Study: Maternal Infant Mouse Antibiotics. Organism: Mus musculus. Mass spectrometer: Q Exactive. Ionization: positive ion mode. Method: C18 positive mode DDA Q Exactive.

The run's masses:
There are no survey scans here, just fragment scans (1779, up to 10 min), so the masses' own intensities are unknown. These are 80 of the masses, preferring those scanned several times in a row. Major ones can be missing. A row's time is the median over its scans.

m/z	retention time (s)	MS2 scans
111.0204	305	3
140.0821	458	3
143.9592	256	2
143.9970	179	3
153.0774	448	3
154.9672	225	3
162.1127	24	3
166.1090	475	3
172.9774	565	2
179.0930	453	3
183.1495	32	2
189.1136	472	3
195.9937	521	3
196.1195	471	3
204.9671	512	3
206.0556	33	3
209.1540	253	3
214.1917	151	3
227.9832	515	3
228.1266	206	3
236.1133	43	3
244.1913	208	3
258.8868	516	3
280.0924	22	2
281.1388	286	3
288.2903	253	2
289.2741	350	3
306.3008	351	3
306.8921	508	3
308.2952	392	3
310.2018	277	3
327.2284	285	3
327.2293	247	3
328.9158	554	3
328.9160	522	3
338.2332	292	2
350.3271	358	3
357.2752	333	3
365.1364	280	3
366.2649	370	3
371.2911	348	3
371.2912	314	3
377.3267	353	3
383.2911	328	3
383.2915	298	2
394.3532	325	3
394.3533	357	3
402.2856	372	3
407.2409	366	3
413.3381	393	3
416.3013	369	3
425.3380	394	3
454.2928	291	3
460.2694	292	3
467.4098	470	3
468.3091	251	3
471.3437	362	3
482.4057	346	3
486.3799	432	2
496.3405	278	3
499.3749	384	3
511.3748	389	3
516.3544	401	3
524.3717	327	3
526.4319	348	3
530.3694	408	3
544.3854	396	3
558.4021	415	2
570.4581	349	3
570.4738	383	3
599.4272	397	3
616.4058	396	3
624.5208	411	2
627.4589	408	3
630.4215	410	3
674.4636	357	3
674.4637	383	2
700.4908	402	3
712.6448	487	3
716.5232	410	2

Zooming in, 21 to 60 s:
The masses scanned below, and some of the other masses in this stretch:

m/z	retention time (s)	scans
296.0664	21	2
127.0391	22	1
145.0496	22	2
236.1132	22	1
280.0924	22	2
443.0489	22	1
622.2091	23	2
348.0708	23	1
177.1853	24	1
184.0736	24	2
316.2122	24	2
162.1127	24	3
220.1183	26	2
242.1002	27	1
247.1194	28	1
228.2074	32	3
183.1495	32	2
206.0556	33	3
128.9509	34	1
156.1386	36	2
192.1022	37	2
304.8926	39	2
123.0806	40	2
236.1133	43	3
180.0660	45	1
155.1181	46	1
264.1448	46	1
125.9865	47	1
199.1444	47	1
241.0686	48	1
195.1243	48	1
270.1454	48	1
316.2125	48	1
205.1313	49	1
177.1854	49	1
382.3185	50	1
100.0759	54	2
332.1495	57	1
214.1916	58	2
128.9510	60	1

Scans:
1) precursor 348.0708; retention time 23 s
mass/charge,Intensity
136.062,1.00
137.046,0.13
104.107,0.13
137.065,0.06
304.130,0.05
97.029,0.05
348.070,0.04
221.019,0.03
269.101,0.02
[M+H]+ of C10H14N5O7P; a weak lead is adenosine 5'-monophosphate, Nc1ncnc2c1ncn2C1OC(COP(=O)(O)O)C(O)C1O or something close to it. (p = 0.57).
Peak assignments:
- m/z 348.070 precursor
- m/z 137.046 C5H5N4O+
- m/z 136.062 C5H6N5+
- m/z 97.029 C5H5O2+
Structure candidates for C10H14N5O7P [M+H]+, most likely first:
- 33% adenosine 5'-monophosphate, Nc1ncnc2c1ncn2C1OC(COP(=O)(O)O)C(O)C1O
- 11% 2'-Adenylic acid, Nc1ncnc2c1ncn2C1OC(CO)C(O)C1OP(=O)(O)O
- 8% 3'-AMP, Nc1ncnc2c1ncn2C1OC(CO)C(OP(=O)(O)O)C1O
- 4% N=c1ncn(C2OC(COP(=O)(O)O)C(O)C2O)c2nc[nH]c12
- 44% none of these

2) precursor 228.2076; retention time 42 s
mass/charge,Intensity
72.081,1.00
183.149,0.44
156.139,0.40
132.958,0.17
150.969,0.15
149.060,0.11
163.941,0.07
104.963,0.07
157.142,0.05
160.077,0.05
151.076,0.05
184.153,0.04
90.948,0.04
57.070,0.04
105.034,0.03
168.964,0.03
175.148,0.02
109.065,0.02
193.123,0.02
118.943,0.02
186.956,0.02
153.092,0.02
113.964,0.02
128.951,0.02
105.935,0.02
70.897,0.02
Best ion formula, uncertain: C12H26N3O+. This spectrum alone may not be enough to confirm it. (p = 0.77).
Peak assignments:
- m/z 183.149 C10H19N2O+ loss of C2H7N
- m/z 156.139 C9H18NO+ loss of C3H8N2
- m/z 72.081 C4H10N+ loss of C8H16N2O

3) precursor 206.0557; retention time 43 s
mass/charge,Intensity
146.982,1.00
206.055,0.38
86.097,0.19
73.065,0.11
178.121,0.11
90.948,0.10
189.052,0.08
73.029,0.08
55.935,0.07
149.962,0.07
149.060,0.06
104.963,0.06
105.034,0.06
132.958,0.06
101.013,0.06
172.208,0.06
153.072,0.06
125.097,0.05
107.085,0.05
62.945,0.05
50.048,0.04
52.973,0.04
[M+Na]+ of C5H14NO4P; best candidate, uncertain: Phosphocholine, C[N+](C)(C)CCOP(=O)([O-])O. (p = 0.69).
Peak assignments:
- m/z 206.055 precursor
- m/z 146.982 C2H5NaO4P+ loss of C3H9N
- m/z 86.097 C5H12N+ loss of H2NaO4P
- m/z 73.065 C4H9O+ loss of CH5NNaO3P
Structure candidates for C5H14NO4P [M+Na]+, most likely first:
- 69% Phosphocholine, C[N+](C)(C)CCOP(=O)([O-])O
- 31% none of these

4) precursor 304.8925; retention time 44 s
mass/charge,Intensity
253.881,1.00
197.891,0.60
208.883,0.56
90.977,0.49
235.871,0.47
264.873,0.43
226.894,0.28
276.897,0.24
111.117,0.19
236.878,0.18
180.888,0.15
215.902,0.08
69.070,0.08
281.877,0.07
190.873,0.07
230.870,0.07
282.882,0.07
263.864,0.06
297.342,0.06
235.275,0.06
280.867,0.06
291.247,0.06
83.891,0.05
Reads as inorganic or metal-containing ion. (p = 0.80)

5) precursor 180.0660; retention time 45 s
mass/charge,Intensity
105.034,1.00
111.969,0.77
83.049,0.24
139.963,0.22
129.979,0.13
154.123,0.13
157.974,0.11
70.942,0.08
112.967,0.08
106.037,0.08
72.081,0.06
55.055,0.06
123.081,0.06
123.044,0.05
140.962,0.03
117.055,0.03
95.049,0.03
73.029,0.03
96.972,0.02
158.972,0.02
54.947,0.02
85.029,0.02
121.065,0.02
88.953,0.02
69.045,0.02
Composition C9H10NO3+; not identified further. Some main peaks are unassigned, so the spectrum may be mixed.

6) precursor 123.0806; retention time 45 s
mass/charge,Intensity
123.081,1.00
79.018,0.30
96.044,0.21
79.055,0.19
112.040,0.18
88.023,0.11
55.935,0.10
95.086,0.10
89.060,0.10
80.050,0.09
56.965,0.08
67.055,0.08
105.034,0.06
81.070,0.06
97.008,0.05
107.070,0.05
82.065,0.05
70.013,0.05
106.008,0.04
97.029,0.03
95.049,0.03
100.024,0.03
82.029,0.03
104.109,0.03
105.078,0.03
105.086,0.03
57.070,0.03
Ion C8H11O+, likely [M+H]+ of C8H10O; structure open.

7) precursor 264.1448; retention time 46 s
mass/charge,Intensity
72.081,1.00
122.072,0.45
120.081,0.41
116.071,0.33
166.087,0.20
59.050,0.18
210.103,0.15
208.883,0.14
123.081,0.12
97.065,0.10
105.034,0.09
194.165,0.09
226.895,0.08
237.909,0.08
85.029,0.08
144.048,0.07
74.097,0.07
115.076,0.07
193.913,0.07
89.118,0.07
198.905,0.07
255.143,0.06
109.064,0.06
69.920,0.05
Best ion formula, uncertain: C11H22NO6+. (p = 0.53).
Peak assignments:
- m/z 166.087 C9H12NO2+
- m/z 123.081 C8H11O+
- m/z 120.081 C8H10N+
- m/z 116.071 C5H10NO2+ loss of C6H12O4
- m/z 115.076 C6H11O2+ loss of C5H11NO4
- m/z 109.064 C7H9O+
- m/z 105.034 C7H5O+
- m/z 97.065 C6H9O+ loss of C5H13NO5
- m/z 85.029 C4H5O2+ loss of C7H17NO4
- m/z 74.097 C4H12N+ loss of C7H10O6
- m/z 72.081 C4H10N+ loss of C7H12O6
- m/z 59.050 C3H7O+

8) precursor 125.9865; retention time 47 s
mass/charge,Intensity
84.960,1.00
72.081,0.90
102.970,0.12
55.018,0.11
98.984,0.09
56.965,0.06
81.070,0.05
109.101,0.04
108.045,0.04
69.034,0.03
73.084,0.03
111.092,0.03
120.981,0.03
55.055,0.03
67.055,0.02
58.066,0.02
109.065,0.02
Reads as calcium adduct ion (CaC3H4NO2+). A better scan would help confirm this. (p = 0.77)

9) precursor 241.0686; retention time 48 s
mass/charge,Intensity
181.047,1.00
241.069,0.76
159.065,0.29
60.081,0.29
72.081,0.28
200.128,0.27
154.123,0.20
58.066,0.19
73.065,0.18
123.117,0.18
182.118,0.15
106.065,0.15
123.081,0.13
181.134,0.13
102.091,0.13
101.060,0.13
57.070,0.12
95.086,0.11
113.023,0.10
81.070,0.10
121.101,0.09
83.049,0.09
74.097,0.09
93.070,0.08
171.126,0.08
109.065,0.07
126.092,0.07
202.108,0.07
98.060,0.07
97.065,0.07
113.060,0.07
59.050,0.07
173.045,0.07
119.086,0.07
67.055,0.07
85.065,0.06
[M+Na]+ of C9H14O6; best candidate, uncertain: triacetin, CC(=O)OCC(COC(C)=O)OC(C)=O. (p = 0.56).
Peak assignments:
- m/z 241.069 precursor
- m/z 181.047 C7H10NaO4+ loss of C2H4O2
- m/z 173.045 C7H9O5+ loss of C2H5NaO
- m/z 159.065 C7H11O4+ loss of C2H3NaO2
- m/z 123.081 C8H11O+ loss of CH3NaO5
- m/z 113.060 C6H9O2+ loss of C3H5NaO4
- m/z 113.023 C5H5O3+ loss of C4H9NaO3
- m/z 109.065 C7H9O+ loss of C2H5NaO5
- m/z 101.060 C5H9O2+ loss of C4H5NaO4
- m/z 97.065 C6H9O+ loss of C3H5NaO5
- m/z 95.086 C7H11+ loss of C2H3NaO6
- m/z 93.070 C7H9+ loss of C2H5NaO6
- m/z 85.065 C5H9O+ loss of C4H5NaO5
- m/z 83.049 C5H7O+ loss of C4H7NaO5
- m/z 81.070 C6H9+ loss of C3H5NaO6
- m/z 73.065 C4H9O+ loss of C5H5NaO5
- m/z 67.055 C5H7+ loss of C4H7NaO6
- m/z 59.050 C3H7O+ loss of C6H7NaO5
- m/z 57.070 C4H9+ loss of C5H5NaO6
Structure candidates for C9H14O6 [M+Na]+, most likely first:
- 56% triacetin, CC(=O)OCC(COC(C)=O)OC(C)=O
- 4% 3-acetyloxy-2-(acetyloxymethyl)-2-methylpropanoic acid, CC(=O)OCC(C)(COC(C)=O)C(=O)O
- 40% none of these

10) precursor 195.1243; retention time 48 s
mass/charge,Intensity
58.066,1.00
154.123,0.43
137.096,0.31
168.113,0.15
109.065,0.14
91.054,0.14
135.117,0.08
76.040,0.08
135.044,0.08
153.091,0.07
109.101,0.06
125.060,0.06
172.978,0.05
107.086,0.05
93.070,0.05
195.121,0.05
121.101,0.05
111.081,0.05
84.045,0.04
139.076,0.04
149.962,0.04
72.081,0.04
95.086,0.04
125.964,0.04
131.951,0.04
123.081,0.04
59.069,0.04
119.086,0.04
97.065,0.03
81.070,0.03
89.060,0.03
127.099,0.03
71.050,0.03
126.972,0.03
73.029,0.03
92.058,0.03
Neutral losses: HCN to 168.113. By mass alone: 168.113 C8H14N3O+, 154.123 C9H16NO+, 153.091 C9H13O2+, 137.096 C9H13O+, 135.117 C10H15+, 125.060 C7H9O2+, 58.066 C3H8N+. Formula: undetermined. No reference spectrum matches.

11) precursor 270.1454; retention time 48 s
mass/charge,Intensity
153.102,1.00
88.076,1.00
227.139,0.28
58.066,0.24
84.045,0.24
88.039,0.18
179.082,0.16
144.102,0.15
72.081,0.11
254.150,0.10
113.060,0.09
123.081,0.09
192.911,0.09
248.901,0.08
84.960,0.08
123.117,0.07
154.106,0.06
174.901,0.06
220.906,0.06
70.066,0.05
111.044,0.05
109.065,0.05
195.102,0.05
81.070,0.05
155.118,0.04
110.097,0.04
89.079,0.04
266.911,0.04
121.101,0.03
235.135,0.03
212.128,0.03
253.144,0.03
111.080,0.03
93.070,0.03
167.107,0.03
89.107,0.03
Best ion formula, uncertain: C12H20N3O4+. This ion alone may not settle the call. (p = 0.57).
Peak assignments:
- m/z 227.139 C11H19N2O3+ loss of HNCO
- m/z 195.102 C11H15O3+ loss of CH5N3O
- m/z 179.082 C9H11N2O2+ loss of C3H9NO2
- m/z 155.118 C8H15N2O+ loss of C4H5NO3
- m/z 153.102 C8H13N2O+ loss of C4H7NO3
- m/z 144.102 C7H14NO2+ loss of C5H6N2O2
- m/z 123.117 C9H15+ loss of C3H5N3O4
- m/z 123.081 C8H11O+ loss of C4H9N3O3
- m/z 113.060 C6H9O2+ loss of C6H11N3O2
- m/z 111.044 C6H7O2+ loss of C6H13N3O2
- m/z 110.097 C7H12N+ loss of C5H8N2O4
- m/z 109.065 C7H9O+ loss of C5H11N3O3
- m/z 88.076 C4H10NO+ loss of C8H10N2O3
- m/z 88.039 C3H6NO2+ loss of C9H14N2O2
- m/z 84.045 C4H6NO+ loss of C8H14N2O3
- m/z 81.070 C6H9+ loss of C6H11N3O4
- m/z 72.081 C4H10N+ loss of C8H10N2O4
- m/z 70.066 C4H8N+
- m/z 58.066 C3H8N+

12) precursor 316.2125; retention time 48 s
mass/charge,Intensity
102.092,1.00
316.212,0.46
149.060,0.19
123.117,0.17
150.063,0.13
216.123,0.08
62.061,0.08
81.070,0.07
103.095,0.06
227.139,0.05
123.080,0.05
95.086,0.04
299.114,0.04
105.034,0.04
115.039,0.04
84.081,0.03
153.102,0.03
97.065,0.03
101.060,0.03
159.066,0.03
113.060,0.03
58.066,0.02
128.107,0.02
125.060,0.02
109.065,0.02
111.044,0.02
Ion C16H30NO5+, likely [M+H]+ of C16H29NO5; structure open. (p = 0.85). Likely class: Fatty Acyls.
Peak assignments:
- m/z 316.212 precursor
- m/z 216.123 C10H18NO4+ loss of C6H12O
- m/z 149.060 C9H9O2+
- m/z 123.117 C9H15+ loss of C7H15NO5
- m/z 123.080 C8H11O+ loss of C8H19NO4
- m/z 102.092 C5H12NO+
- m/z 81.070 C6H9+
- m/z 62.061 C2H8NO+
Structure candidates for C16H29NO5 [M+H]+, most likely first:
- 11% COC(=O)CCC(=O)OCCN1C(C)(C)CC(O)CC1(C)C
- 6% COC(=O)CCC(=O)OC1CC(C)(C)N(CCO)C(C)(C)C1 (in silico)
- 83% none of these

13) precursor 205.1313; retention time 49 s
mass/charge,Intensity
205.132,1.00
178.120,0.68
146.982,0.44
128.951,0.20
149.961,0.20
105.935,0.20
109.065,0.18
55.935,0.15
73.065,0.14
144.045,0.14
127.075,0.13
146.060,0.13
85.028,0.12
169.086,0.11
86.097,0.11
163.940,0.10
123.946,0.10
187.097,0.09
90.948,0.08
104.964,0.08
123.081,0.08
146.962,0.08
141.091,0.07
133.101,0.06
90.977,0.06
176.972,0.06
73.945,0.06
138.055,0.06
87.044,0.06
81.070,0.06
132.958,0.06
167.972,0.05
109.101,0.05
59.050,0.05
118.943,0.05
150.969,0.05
Best ion formula, uncertain: C10H18N2NaO+. This ion alone may not settle the call.

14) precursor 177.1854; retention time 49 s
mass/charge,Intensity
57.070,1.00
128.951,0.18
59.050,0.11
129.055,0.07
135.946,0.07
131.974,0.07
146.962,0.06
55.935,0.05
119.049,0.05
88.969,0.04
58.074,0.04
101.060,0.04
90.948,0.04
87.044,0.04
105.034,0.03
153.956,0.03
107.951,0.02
Best ion formula, uncertain: C10H25O2+. (p = 0.71).
Peak assignments:
- m/z 59.050 C3H7O+
- m/z 57.070 C4H9+

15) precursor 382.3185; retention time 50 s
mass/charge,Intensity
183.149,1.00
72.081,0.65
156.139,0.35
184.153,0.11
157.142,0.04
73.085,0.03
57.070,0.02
By mass alone: 156.139 C9H18NO+, 72.081 C4H10N+. Formula: undetermined. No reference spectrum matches.

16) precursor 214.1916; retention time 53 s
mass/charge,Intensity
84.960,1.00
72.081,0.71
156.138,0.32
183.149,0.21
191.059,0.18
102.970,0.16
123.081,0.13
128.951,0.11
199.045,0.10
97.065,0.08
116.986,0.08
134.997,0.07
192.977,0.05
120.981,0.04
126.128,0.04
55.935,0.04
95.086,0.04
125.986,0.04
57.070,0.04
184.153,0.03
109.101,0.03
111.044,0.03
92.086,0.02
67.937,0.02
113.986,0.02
Neutral losses: CH5N to 183.149. By mass alone: 156.138 C9H18NO+, 97.065 C6H9O+, 72.081 C4H10N+. Formula: undetermined. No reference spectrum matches.

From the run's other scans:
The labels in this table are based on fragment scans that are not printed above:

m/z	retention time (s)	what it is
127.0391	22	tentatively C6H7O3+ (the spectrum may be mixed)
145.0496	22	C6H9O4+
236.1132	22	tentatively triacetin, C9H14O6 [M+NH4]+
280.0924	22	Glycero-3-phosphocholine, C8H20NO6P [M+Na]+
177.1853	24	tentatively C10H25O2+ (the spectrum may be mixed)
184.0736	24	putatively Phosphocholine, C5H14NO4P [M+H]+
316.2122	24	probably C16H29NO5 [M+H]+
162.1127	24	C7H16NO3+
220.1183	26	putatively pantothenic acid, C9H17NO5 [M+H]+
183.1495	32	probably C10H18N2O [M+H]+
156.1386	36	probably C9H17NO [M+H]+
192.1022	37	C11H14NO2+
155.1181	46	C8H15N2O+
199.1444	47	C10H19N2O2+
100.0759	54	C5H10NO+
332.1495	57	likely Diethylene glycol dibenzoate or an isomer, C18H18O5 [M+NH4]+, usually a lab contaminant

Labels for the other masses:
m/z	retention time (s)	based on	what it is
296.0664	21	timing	probably [M+K]+ of the molecule that gives 280.0924 (Glycero-3-phosphocholine)
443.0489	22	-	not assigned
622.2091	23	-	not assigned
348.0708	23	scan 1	tentatively adenosine 5'-monophosphate or an isomer, C10H14N5O7P [M+H]+
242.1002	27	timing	probably [M+Na]+ of the molecule that gives 220.1183 (putatively pantothenic acid)
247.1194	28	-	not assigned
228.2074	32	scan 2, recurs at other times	tentatively C12H26N3O+ (perhaps background, or a peak's tail)
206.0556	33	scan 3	tentatively Phosphocholine, C5H14NO4P [M+Na]+
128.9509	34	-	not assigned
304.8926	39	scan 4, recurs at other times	probably an inorganic or metal-containing ion (perhaps background, or a peak's tail)
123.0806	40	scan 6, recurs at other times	probably C8H10O [M+H]+ (perhaps background, or a peak's tail)
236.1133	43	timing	probably [M+NH4]+ of the molecule that gives 241.0686 (tentatively triacetin)
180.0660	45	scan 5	probably C9H10NO3+ (the spectrum may be mixed)
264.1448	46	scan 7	tentatively C11H22NO6+
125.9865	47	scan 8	probably a calcium adduct ion
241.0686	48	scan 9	tentatively triacetin, C9H14O6 [M+Na]+
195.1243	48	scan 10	not assigned
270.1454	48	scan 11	tentatively C12H20N3O4+
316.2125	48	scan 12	probably C16H29NO5 [M+H]+
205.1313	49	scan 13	tentatively C10H18N2NaO+
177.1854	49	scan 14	tentatively C10H25O2+
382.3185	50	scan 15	not assigned
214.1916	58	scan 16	not assigned
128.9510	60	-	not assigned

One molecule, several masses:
- At 22 s, 2 masses probably come from one molecule, Glycero-3-phosphocholine (C8H20NO6P): 280.0924 [M+Na]+ and 296.0664 [M+K]+.
- At 26 s, 2 masses probably come from one molecule, putatively pantothenic acid (C9H17NO5): 220.1183 [M+H]+ and 242.1002 [M+Na]+.
- At 48 s, 2 masses probably come from one molecule, tentatively triacetin (C9H14O6): 241.0686 [M+Na]+ and 236.1133 [M+NH4]+.